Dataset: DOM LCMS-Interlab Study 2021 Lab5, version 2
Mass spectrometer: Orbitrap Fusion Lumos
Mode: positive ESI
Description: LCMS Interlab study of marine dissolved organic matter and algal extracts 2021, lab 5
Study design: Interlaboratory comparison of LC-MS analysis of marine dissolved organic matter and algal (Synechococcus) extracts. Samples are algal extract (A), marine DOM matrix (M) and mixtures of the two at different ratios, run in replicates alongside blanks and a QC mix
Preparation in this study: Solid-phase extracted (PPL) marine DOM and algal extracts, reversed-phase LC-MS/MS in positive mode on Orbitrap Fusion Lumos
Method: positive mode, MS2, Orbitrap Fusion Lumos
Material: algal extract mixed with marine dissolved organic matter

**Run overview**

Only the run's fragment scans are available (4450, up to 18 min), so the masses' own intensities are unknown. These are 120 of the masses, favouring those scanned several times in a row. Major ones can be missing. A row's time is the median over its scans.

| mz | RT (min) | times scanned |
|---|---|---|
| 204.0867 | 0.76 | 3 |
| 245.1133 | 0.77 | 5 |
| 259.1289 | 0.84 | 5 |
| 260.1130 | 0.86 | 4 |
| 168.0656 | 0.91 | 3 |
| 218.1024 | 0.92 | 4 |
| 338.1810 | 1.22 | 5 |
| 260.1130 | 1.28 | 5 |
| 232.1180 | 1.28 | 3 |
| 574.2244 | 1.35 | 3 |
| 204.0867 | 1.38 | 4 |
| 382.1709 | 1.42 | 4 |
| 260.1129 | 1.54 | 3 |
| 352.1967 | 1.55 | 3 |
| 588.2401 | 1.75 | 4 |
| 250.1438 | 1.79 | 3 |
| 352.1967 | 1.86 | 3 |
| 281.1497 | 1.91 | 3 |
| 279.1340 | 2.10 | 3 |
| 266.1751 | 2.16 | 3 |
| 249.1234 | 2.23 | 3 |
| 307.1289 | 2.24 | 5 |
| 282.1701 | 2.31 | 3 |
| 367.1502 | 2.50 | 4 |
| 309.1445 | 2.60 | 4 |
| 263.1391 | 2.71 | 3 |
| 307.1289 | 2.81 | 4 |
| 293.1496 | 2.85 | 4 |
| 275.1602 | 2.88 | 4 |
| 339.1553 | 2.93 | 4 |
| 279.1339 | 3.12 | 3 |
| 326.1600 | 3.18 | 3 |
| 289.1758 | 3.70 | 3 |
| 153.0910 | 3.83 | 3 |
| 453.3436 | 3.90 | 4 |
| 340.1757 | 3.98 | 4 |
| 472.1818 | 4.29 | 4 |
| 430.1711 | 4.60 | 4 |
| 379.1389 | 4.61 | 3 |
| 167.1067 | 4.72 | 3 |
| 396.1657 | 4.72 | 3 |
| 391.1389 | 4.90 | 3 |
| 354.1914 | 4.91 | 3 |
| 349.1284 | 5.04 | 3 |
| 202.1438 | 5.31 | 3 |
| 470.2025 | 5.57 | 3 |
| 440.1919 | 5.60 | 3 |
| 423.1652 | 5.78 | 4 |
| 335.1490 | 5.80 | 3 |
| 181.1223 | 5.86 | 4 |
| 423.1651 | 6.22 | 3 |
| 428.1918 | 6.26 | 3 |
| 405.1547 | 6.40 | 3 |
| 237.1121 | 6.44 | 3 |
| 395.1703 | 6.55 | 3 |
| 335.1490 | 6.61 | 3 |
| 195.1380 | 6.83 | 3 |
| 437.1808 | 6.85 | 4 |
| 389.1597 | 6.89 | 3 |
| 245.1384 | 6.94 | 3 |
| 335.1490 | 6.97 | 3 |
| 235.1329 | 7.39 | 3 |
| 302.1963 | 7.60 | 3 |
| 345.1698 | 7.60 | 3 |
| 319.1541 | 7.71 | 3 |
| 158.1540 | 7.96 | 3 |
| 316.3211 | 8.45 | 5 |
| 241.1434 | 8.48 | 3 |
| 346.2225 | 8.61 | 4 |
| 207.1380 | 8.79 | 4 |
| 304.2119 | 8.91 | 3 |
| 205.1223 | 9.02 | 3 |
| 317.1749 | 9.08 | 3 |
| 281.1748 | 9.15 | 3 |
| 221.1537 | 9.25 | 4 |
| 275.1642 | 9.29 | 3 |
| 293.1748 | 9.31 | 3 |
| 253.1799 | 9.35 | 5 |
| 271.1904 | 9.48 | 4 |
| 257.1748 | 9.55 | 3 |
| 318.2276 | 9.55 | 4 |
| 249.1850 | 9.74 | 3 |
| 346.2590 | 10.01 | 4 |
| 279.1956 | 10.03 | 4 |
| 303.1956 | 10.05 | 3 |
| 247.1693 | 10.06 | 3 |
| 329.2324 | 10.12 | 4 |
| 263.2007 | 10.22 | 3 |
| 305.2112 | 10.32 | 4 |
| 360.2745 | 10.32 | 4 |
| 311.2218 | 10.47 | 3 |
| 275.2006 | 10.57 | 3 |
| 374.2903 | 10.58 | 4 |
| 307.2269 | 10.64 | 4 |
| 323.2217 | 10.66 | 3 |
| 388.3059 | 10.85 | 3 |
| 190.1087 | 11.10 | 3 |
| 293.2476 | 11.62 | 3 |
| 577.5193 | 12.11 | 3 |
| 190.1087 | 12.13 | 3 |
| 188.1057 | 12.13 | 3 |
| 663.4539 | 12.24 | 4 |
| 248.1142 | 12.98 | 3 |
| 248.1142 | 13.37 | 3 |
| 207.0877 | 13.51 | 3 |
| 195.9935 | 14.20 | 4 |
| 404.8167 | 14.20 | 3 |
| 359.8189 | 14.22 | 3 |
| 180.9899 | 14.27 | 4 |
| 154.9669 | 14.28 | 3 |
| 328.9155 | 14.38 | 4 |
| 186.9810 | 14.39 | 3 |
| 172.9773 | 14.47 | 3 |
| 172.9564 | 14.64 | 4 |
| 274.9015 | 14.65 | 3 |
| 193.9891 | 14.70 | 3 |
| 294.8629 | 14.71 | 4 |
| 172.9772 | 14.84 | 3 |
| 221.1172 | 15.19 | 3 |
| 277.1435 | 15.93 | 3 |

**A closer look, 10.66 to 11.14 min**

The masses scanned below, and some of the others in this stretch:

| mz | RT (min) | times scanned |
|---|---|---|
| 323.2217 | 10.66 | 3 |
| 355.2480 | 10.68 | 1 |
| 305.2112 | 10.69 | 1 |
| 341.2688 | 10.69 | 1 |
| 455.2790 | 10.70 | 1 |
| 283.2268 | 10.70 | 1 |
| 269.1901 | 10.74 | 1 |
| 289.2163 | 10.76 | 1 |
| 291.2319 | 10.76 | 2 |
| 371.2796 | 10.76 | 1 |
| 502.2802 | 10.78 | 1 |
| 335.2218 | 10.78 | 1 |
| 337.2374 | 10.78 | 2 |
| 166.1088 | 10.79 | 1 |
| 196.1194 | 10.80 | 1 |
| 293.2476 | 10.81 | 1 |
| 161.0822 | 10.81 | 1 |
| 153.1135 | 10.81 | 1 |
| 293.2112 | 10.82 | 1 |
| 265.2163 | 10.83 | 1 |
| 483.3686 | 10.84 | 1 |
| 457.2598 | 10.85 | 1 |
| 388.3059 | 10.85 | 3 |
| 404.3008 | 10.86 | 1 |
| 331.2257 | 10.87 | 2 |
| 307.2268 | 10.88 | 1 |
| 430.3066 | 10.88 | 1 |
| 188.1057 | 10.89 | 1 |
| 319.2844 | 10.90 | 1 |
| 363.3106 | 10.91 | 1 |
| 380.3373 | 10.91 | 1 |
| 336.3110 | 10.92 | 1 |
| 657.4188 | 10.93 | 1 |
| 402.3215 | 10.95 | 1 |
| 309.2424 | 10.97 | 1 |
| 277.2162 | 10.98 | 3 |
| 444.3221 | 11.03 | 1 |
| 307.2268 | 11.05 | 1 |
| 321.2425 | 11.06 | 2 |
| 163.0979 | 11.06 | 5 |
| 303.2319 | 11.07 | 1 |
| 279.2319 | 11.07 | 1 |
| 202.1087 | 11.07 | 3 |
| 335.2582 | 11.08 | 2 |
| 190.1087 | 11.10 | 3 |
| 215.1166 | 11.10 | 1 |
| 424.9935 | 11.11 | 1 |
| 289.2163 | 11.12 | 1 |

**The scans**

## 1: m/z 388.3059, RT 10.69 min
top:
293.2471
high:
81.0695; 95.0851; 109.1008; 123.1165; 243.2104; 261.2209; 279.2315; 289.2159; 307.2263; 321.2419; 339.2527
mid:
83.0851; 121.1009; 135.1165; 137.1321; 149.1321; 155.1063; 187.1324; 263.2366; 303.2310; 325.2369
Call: Composition C21H42NO5+; not identified further.
Annotated peaks: 339.2527 C20H35O4+; 325.2369 C19H33O4+; 321.2419 C20H33O3+; 307.2263 C19H31O3+; 303.2310 C20H31O2+; 293.2471 C19H33O2+; 289.2159 C19H29O2+; 279.2315 C18H31O2+; 263.2366 C18H31O+; 261.2209 C18H29O+; 243.2104 C18H27+; 187.1324 C10H19O3+; 155.1063 C9H15O2+; 149.1321 C11H17+; 137.1321 C10H17+; 135.1165 C10H15+; 123.1165 C9H15+; 121.1009 C9H13+; 109.1008 C8H13+; 95.0851 C7H11+; 83.0851 C6H11+; 81.0695 C6H9+

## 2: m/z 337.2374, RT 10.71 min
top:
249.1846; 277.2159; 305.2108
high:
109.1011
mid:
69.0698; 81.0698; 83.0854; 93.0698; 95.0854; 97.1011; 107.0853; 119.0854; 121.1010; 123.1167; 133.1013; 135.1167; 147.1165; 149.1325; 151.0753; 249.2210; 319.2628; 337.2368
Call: Composition C20H33O4+; not identified further.
Annotated peaks: 337.2368 C20H33O4+ (precursor); 305.2108 C19H29O3+; 277.2159 C18H29O2+; 249.2210 C17H29O+; 249.1846 C16H25O2+; 151.0753 C9H11O2+; 149.1325 C11H17+; 147.1165 C11H15+; 135.1167 C10H15+; 133.1013 C10H13+; 123.1167 C9H15+; 121.1010 C9H13+; 119.0854 C9H11+; 109.1011 C8H13+; 107.0853 C8H11+; 97.1011 C7H13+; 95.0854 C7H11+; 93.0698 C7H9+; 83.0854 C6H11+; 81.0698 C6H9+; 69.0698 C5H9+

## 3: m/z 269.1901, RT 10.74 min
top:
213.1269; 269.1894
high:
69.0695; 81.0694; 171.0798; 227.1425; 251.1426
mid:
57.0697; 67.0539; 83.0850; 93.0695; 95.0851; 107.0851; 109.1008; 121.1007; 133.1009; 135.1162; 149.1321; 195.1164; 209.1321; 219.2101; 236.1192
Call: Composition C19H25O+; not identified further.
Annotated peaks: 269.1894 C19H25O+ (precursor); 227.1425 C16H19O+; 213.1269 C15H17O+; 209.1321 C16H17+; 195.1164 C15H15+; 171.0798 C12H11O+; 149.1321 C11H17+; 135.1162 C10H15+; 133.1009 C10H13+; 121.1007 C9H13+; 109.1008 C8H13+; 107.0851 C8H11+; 95.0851 C7H11+; 93.0695 C7H9+; 83.0850 C6H11+; 81.0694 C6H9+; 69.0695 C5H9+; 67.0539 C5H7+; 57.0697 C4H9+

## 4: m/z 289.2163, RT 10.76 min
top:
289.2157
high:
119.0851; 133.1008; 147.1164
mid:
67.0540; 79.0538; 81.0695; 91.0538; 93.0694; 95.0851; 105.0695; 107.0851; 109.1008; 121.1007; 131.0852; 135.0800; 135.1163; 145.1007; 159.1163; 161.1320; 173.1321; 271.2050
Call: Composition C19H29O2+; not identified further.
Annotated peaks: 289.2157 C19H29O2+ (precursor); 271.2050 C19H27O+; 173.1321 C13H17+; 161.1320 C12H17+; 159.1163 C12H15+; 147.1164 C11H15+; 145.1007 C11H13+; 135.1163 C10H15+; 135.0800 C9H11O+; 133.1008 C10H13+; 131.0852 C10H11+; 121.1007 C9H13+; 119.0851 C9H11+; 109.1008 C8H13+; 107.0851 C8H11+; 105.0695 C8H9+; 95.0851 C7H11+; 93.0694 C7H9+; 91.0538 C7H7+; 81.0695 C6H9+; 79.0538 C6H7+; 67.0540 C5H7+

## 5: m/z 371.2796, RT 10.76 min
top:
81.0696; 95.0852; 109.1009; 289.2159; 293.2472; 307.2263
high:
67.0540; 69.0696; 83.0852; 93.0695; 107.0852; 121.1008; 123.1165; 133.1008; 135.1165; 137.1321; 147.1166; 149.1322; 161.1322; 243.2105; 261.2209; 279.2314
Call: Ion C21H39O5+, likely [M+H]+ of C21H38O5; structure open.
Annotated peaks: 307.2263 C19H31O3+; 293.2472 C19H33O2+; 289.2159 C19H29O2+; 279.2314 C18H31O2+; 261.2209 C18H29O+; 243.2105 C18H27+; 161.1322 C12H17+; 149.1322 C11H17+; 147.1166 C11H15+; 137.1321 C10H17+; 135.1165 C10H15+; 133.1008 C10H13+; 123.1165 C9H15+; 121.1008 C9H13+; 109.1009 C8H13+; 107.0852 C8H11+; 95.0852 C7H11+; 93.0695 C7H9+; 83.0852 C6H11+; 81.0696 C6H9+; 69.0696 C5H9+; 67.0540 C5H7+

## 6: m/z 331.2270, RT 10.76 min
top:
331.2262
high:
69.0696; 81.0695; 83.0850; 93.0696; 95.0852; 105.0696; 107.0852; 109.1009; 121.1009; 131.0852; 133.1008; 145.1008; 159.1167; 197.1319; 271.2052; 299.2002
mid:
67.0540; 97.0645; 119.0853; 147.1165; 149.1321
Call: Composition C21H31O3+; not identified further.
Annotated peaks: 331.2262 C21H31O3+ (precursor); 299.2002 C20H27O2+; 271.2052 C19H27O+; 197.1319 C15H17+; 159.1167 C12H15+; 149.1321 C11H17+; 147.1165 C11H15+; 145.1008 C11H13+; 133.1008 C10H13+; 131.0852 C10H11+; 121.1009 C9H13+; 119.0853 C9H11+; 109.1009 C8H13+; 107.0852 C8H11+; 105.0696 C8H9+; 97.0645 C6H9O+; 95.0852 C7H11+; 93.0696 C7H9+; 83.0850 C6H11+; 81.0695 C6H9+; 69.0696 C5H9+; 67.0540 C5H7+

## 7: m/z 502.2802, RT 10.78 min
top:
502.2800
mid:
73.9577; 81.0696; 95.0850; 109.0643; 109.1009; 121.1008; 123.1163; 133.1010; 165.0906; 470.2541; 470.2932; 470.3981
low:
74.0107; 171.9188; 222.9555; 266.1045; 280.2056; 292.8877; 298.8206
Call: Ion formula probably C28H40NO7+. A better scan would help confirm this.

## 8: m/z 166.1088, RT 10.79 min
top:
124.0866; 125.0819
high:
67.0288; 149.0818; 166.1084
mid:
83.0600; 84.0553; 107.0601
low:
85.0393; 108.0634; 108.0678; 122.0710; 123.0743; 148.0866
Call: Composition C7H12N5+; not identified further.
Annotated peaks: 166.1084 C7H12N5+ (precursor); 149.0818 C7H9N4+; 125.0819 C5H9N4+; 124.0866 C6H10N3+; 107.0601 C6H7N2+; 84.0553 C3H6N3+; 83.0600 C4H7N2+; 67.0288 C3H3N2+

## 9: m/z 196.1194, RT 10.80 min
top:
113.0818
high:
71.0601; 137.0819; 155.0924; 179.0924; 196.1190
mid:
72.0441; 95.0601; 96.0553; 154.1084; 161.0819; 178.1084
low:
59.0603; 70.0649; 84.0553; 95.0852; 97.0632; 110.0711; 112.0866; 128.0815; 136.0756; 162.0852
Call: Composition C8H14N5O+; not identified further.
Annotated peaks: 196.1190 C8H14N5O+ (precursor); 179.0924 C8H11N4O+; 178.1084 C8H12N5+; 161.0819 C8H9N4+; 155.0924 C6H11N4O+; 154.1084 C6H12N5+; 137.0819 C6H9N4+; 113.0818 C4H9N4+; 96.0553 C4H6N3+; 95.0601 C5H7N2+; 72.0441 C3H6NO+; 71.0601 C3H7N2+

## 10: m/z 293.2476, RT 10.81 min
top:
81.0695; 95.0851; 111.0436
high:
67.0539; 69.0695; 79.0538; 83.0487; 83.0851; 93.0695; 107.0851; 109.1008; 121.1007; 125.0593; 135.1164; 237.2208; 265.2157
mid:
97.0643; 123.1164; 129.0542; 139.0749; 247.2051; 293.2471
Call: Composition C19H33O2+; not identified further.
Annotated peaks: 293.2471 C19H33O2+ (precursor); 265.2157 C17H29O2+; 247.2051 C17H27O+; 237.2208 C16H29O+; 139.0749 C8H11O2+; 135.1164 C10H15+; 125.0593 C7H9O2+; 123.1164 C9H15+; 121.1007 C9H13+; 111.0436 C6H7O2+; 109.1008 C8H13+; 107.0851 C8H11+; 97.0643 C6H9O+; 95.0851 C7H11+; 93.0695 C7H9+; 83.0851 C6H11+; 83.0487 C5H7O+; 81.0695 C6H9+; 79.0538 C6H7+; 69.0695 C5H9+; 67.0539 C5H7+

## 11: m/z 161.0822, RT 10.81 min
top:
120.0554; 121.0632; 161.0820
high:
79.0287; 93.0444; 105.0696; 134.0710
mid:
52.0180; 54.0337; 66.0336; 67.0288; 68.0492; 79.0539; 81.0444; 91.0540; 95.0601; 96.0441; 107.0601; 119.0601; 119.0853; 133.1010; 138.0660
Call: Composition C8H9N4+; not identified further.
Annotated peaks: 161.0820 C8H9N4+ (precursor); 134.0710 C7H8N3+; 121.0632 C6H7N3+•; 120.0554 C6H6N3+; 119.0601 C7H7N2+; 107.0601 C6H7N2+; 95.0601 C5H7N2+; 93.0444 C5H5N2+; 81.0444 C4H5N2+; 79.0539 C6H7+; 79.0287 C4H3N2+; 68.0492 C4H6N+; 67.0288 C3H3N2+; 66.0336 C4H4N+; 54.0337 C3H4N+; 52.0180 C3H2N+

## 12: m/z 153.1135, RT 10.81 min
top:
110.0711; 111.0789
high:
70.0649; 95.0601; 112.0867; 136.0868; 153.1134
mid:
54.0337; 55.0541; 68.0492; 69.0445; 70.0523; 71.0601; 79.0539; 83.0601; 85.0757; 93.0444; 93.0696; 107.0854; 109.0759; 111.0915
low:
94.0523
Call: Composition C7H13N4+; not identified further.
Annotated peaks: 153.1134 C7H13N4+ (precursor); 136.0868 C7H10N3+; 112.0867 C5H10N3+; 111.0915 C6H11N2+; 110.0711 C5H8N3+; 109.0759 C6H9N2+; 95.0601 C5H7N2+; 93.0444 C5H5N2+; 85.0757 C4H9N2+; 83.0601 C4H7N2+; 71.0601 C3H7N2+; 70.0649 C4H8N+; 69.0445 C3H5N2+; 68.0492 C4H6N+; 55.0541 C4H7+; 54.0337 C3H4N+

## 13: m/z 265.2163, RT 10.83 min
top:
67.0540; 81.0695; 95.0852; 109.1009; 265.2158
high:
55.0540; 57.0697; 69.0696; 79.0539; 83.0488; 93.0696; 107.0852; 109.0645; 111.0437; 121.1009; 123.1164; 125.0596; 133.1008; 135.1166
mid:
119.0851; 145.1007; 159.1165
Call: Composition C17H29O2+; not identified further. Class: Fatty Acyls.
Annotated peaks: 265.2158 C17H29O2+ (precursor); 145.1007 C11H13+; 135.1166 C10H15+; 133.1008 C10H13+; 125.0596 C7H9O2+; 123.1164 C9H15+; 121.1009 C9H13+; 119.0851 C9H11+; 111.0437 C6H7O2+; 109.1009 C8H13+; 109.0645 C7H9O+; 107.0852 C8H11+; 95.0852 C7H11+; 93.0696 C7H9+; 83.0488 C5H7O+; 81.0695 C6H9+; 79.0539 C6H7+; 69.0696 C5H9+; 67.0540 C5H7+; 57.0697 C4H9+; 55.0540 C4H7+

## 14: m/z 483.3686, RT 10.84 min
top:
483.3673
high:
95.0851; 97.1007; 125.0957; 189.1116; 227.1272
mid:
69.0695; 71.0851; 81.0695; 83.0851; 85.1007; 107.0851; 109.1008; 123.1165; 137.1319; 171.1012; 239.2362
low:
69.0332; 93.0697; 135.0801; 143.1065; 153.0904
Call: Candidate ion formulas, none certain: C28H51O6+, score 0.89. Top candidate: [M+H]+ of C28H50O6. Assuming C28H51O6+: peaks explained: 239.2362 C16H31O+, 227.1272 C12H19O4+, 189.1116 C9H17O4+, 171.1012 C9H15O3+, 153.0904 C9H13O2+, 143.1065 C8H15O2+, 137.1319 C10H17+, 135.0801 C9H11O+, 125.0957 C8H13O+, 123.1165 C9H15+, 109.1008 C8H13+, 107.0851 C8H11+, 97.1007 C7H13+, 95.0851 C7H11+, 93.0697 C7H9+, 85.1007 C6H13+, 83.0851 C6H11+, 81.0695 C6H9+, 71.0851 C5H11+, 69.0695 C5H9+, 69.0332 C4H5O+. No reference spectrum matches.

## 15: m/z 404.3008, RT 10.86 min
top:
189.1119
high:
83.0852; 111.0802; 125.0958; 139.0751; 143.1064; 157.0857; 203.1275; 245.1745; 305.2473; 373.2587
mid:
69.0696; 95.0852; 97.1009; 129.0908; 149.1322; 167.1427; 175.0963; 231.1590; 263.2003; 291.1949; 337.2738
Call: Ion C21H42NO6+, likely [M+NH4]+ of C21H38O6; structure open.
Annotated peaks: 373.2587 C20H37O6+; 305.2473 C20H33O2+; 291.1949 C18H27O3+; 245.1745 C13H25O4+; 231.1590 C12H23O4+; 203.1275 C10H19O4+; 189.1119 C9H17O4+; 175.0963 C8H15O4+; 167.1427 C11H19O+; 157.0857 C8H13O3+; 149.1322 C11H17+; 143.1064 C8H15O2+; 139.0751 C8H11O2+; 129.0908 C7H13O2+; 125.0958 C8H13O+; 111.0802 C7H11O+; 97.1009 C7H13+; 95.0852 C7H11+; 83.0852 C6H11+; 69.0696 C5H9+

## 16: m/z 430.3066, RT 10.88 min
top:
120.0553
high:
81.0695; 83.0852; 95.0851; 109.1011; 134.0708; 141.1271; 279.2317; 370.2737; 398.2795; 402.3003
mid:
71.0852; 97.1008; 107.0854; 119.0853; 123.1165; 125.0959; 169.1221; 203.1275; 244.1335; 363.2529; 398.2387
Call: Precursor loses CH4O to 398.2795. Candidate ion formulas, none certain: C25H40N3O3+, score 0.70. Top candidate: [M+H]+ of C25H39N3O3. Assuming C25H40N3O3+: fragment formulas: 398.2795 C24H36N3O2+, 370.2737 C24H36NO2+, 279.2317 C18H31O2+, 244.1335 C15H18NO2+, 169.1221 C10H17O2+, 141.1271 C9H17O+, 134.0708 C7H8N3+, 125.0959 C8H13O+, 123.1165 C9H15+, 120.0553 C6H6N3+, 119.0853 C9H11+, 109.1011 C8H13+, 107.0854 C8H11+, 97.1008 C7H13+, 95.0851 C7H11+, 83.0852 C6H11+, 81.0695 C6H9+, 71.0852 C5H11+. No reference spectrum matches.

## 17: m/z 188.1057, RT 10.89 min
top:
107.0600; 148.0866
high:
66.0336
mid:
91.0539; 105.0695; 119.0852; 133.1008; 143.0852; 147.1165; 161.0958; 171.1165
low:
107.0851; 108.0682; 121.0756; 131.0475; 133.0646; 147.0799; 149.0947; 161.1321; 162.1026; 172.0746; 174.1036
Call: Low-mass fragments fit 148.0866 C8H10N3+, 133.1008 C10H13+, 119.0852 C9H11+, 105.0695 C8H9+, 91.0539 C7H7+, 66.0336 C4H4N+. No confident formula. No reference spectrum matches.

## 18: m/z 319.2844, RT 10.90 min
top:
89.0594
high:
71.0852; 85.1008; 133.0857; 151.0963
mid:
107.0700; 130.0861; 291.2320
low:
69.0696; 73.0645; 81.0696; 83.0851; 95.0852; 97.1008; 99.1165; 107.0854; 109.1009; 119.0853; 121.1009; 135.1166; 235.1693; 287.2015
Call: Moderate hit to Triethylene Glycol Monododecyl Ether, CCCCCCCCCCCCOCCOCCOCCO; C18H38O4 as [M+H]+. The formula is firmer than the structure. The spectrum does not place double bonds or branches.
Annotated peaks: 151.0963 C6H15O4+; 107.0700 C4H11O3+; 99.1165 C7H15+; 97.1008 C7H13+; 85.1008 C6H13+; 73.0645 C4H9O+; 71.0852 C5H11+

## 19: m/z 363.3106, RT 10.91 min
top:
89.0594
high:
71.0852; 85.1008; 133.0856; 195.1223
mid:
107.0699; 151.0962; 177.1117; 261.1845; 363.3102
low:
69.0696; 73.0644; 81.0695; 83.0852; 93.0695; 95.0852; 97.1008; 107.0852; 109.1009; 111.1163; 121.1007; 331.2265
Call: Composition C20H43O5+; not identified further. Class: Organooxygen compounds.
Annotated peaks: 363.3102 C20H43O5+ (precursor); 195.1223 C8H19O5+; 151.0962 C6H15O4+; 107.0699 C4H11O3+; 85.1008 C6H13+; 71.0852 C5H11+

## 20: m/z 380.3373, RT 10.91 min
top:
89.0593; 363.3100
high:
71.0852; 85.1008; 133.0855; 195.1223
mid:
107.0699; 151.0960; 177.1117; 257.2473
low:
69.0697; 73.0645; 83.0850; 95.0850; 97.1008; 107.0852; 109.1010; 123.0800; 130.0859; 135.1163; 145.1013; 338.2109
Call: [M+NH4]+ of C20H42O5; probably 3,6,9,12-Tetraoxatetracosan-1-ol, CCCCCCCCCCCCOCCOCCOCCOCCO or a near isomer. Class: Organooxygen compounds.
Annotated peaks: 363.3100 C20H43O5+; 195.1223 C8H19O5+; 151.0960 C6H15O4+; 107.0699 C4H11O3+; 85.1008 C6H13+; 71.0852 C5H11+

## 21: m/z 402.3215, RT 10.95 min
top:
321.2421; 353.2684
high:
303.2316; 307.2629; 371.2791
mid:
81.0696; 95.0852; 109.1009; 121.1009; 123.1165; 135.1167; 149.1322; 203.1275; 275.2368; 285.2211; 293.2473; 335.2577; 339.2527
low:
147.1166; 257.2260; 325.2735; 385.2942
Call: Composition C22H44NO5+; not identified further.
Annotated peaks: 371.2791 C21H39O5+; 353.2684 C21H37O4+; 339.2527 C20H35O4+; 335.2577 C21H35O3+; 321.2421 C20H33O3+; 307.2629 C20H35O2+; 303.2316 C20H31O2+; 293.2473 C19H33O2+; 285.2211 C20H29O+; 275.2368 C19H31O+; 203.1275 C10H19O4+; 149.1322 C11H17+; 135.1167 C10H15+; 123.1165 C9H15+; 121.1009 C9H13+; 109.1009 C8H13+; 95.0852 C7H11+; 81.0696 C6H9+

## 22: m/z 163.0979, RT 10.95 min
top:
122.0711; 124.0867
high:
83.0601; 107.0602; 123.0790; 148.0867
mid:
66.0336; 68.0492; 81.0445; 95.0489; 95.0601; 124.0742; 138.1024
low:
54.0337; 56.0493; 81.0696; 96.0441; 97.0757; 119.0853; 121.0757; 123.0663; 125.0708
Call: Composition C8H11N4+; not identified further.
Annotated peaks: 124.0867 C6H10N3+; 123.0790 C6H9N3+•; 122.0711 C6H8N3+; 107.0602 C6H7N2+; 95.0601 C5H7N2+; 83.0601 C4H7N2+; 81.0445 C4H5N2+; 68.0492 C4H6N+; 66.0336 C4H4N+

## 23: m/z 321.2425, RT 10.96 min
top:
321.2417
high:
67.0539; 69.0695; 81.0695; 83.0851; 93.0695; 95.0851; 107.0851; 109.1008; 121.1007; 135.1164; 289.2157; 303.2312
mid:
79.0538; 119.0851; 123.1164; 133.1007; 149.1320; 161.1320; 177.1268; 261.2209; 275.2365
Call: Composition C20H33O3+; not identified further.
Annotated peaks: 321.2417 C20H33O3+ (precursor); 303.2312 C20H31O2+; 289.2157 C19H29O2+; 275.2365 C19H31O+; 261.2209 C18H29O+; 177.1268 C12H17O+; 161.1320 C12H17+; 149.1320 C11H17+; 135.1164 C10H15+; 133.1007 C10H13+; 123.1164 C9H15+; 121.1007 C9H13+; 119.0851 C9H11+; 109.1008 C8H13+; 107.0851 C8H11+; 95.0851 C7H11+; 93.0695 C7H9+; 83.0851 C6H11+; 81.0695 C6H9+; 79.0538 C6H7+; 69.0695 C5H9+; 67.0539 C5H7+

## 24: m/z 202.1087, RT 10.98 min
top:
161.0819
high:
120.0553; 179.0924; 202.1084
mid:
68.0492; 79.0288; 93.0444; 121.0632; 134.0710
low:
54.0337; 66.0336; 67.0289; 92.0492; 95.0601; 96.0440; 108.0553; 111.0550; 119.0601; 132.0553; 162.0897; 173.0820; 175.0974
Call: Composition C10H12N5+; not identified further.
Annotated peaks: 202.1084 C10H12N5+ (precursor); 161.0819 C8H9N4+; 134.0710 C7H8N3+; 120.0553 C6H6N3+; 93.0444 C5H5N2+; 79.0288 C4H3N2+; 68.0492 C4H6N+

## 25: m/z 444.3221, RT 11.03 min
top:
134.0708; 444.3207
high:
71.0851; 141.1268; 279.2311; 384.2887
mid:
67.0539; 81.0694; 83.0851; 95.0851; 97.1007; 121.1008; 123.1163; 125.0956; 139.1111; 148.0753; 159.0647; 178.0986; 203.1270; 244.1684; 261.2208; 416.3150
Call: Candidate ion formulas, none certain: C26H42N3O3+, score 0.77. Top candidate: [M+H]+ of C26H41N3O3. Assuming C26H42N3O3+: assigned ions: 384.2887 C25H38NO2+, 279.2311 C18H31O2+, 261.2208 C18H29O+, 244.1684 C16H22NO+, 148.0753 C9H10NO+, 141.1268 C9H17O+, 139.1111 C9H15O+, 134.0708 C7H8N3+, 125.0956 C8H13O+, 123.1163 C9H15+, 121.1008 C9H13+, 97.1007 C7H13+, 95.0851 C7H11+, 83.0851 C6H11+, 81.0694 C6H9+, 71.0851 C5H11+, 67.0539 C5H7+. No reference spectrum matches.

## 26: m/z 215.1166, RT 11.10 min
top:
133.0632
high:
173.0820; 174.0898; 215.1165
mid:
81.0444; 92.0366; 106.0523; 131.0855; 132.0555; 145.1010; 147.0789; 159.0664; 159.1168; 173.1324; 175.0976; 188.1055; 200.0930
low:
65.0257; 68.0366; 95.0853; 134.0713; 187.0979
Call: Low-mass fragments fit 173.0820 C9H9N4+, 159.1168 C12H15+, 159.0664 C8H7N4+, 145.1010 C11H13+. No confident formula. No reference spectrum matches.

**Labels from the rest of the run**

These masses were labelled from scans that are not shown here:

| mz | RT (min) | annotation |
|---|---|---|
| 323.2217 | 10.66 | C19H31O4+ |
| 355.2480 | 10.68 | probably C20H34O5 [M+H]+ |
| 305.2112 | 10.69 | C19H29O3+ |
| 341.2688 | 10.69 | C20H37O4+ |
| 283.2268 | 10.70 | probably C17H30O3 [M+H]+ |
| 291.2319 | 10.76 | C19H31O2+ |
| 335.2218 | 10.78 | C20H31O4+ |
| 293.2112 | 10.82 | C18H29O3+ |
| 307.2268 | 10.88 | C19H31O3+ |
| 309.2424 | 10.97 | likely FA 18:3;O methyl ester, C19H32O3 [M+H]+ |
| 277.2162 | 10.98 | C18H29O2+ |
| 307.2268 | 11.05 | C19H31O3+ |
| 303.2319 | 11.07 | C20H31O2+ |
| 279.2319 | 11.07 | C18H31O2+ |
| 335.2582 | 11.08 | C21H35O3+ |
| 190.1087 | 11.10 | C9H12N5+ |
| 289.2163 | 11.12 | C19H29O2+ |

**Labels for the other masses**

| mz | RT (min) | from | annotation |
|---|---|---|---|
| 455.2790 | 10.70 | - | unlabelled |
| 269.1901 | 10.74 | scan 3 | C19H25O+ |
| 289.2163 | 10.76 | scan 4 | C19H29O2+ |
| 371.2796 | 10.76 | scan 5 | probably C21H38O5 [M+H]+ |
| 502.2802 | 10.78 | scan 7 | tentatively C28H40NO7+ |
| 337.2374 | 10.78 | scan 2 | C20H33O4+ |
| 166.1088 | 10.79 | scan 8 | C7H12N5+ |
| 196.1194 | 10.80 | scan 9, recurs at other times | C8H14N5O+ (perhaps background, or a peak's tail) |
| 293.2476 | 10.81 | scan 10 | C19H33O2+ |
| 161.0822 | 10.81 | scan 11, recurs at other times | C8H9N4+ (perhaps background, or a peak's tail) |
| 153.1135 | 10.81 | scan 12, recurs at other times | C7H13N4+ (perhaps background, or a peak's tail) |
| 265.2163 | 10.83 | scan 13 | C17H29O2+ |
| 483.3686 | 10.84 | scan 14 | unlabelled |
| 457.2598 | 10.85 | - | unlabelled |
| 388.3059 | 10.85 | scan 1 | C21H42NO5+ |
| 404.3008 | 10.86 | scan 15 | probably C21H38O6 [M+NH4]+ |
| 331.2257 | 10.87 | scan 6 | C21H31O3+ |
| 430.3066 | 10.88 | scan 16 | unlabelled |
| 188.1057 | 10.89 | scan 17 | unlabelled |
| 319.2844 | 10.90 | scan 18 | tentatively Triethylene Glycol Monododecyl Ether or an isomer, C18H38O4 [M+H]+, usually a lab contaminant |
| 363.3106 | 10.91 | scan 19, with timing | probably [M+H]+ of the molecule that gives 380.3373 (likely 3,6,9,12-Tetraoxatetracosan-1-ol or an isomer), usually a lab contaminant |
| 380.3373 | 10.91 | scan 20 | likely 3,6,9,12-Tetraoxatetracosan-1-ol or an isomer, C20H42O5 [M+NH4]+, usually a lab contaminant |
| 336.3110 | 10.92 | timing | probably [M+NH4]+ of the molecule that gives 319.2844 (tentatively Triethylene Glycol Monododecyl Ether or an isomer), usually a lab contaminant |
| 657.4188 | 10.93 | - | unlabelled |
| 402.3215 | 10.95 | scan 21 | C22H44NO5+ |
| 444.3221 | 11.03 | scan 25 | unlabelled |
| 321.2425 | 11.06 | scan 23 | C20H33O3+ |
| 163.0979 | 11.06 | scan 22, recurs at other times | C8H11N4+ (perhaps background, or a peak's tail) |
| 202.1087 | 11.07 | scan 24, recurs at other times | C10H12N5+ (perhaps background, or a peak's tail) |
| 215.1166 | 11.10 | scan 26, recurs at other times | unlabelled (perhaps background, or a peak's tail) |
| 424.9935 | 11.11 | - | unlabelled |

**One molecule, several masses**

- At 10.90 min, 2 masses probably come from one molecule, tentatively Triethylene Glycol Monododecyl Ether or an isomer (C18H38O4), usually a lab contaminant: 319.2844 [M+H]+ and 336.3110 [M+NH4]+.
- At 10.91 min, 2 masses probably come from one molecule, likely 3,6,9,12-Tetraoxatetracosan-1-ol or an isomer (C20H42O5), usually a lab contaminant: 380.3373 [M+NH4]+ and 363.3106 [M+H]+.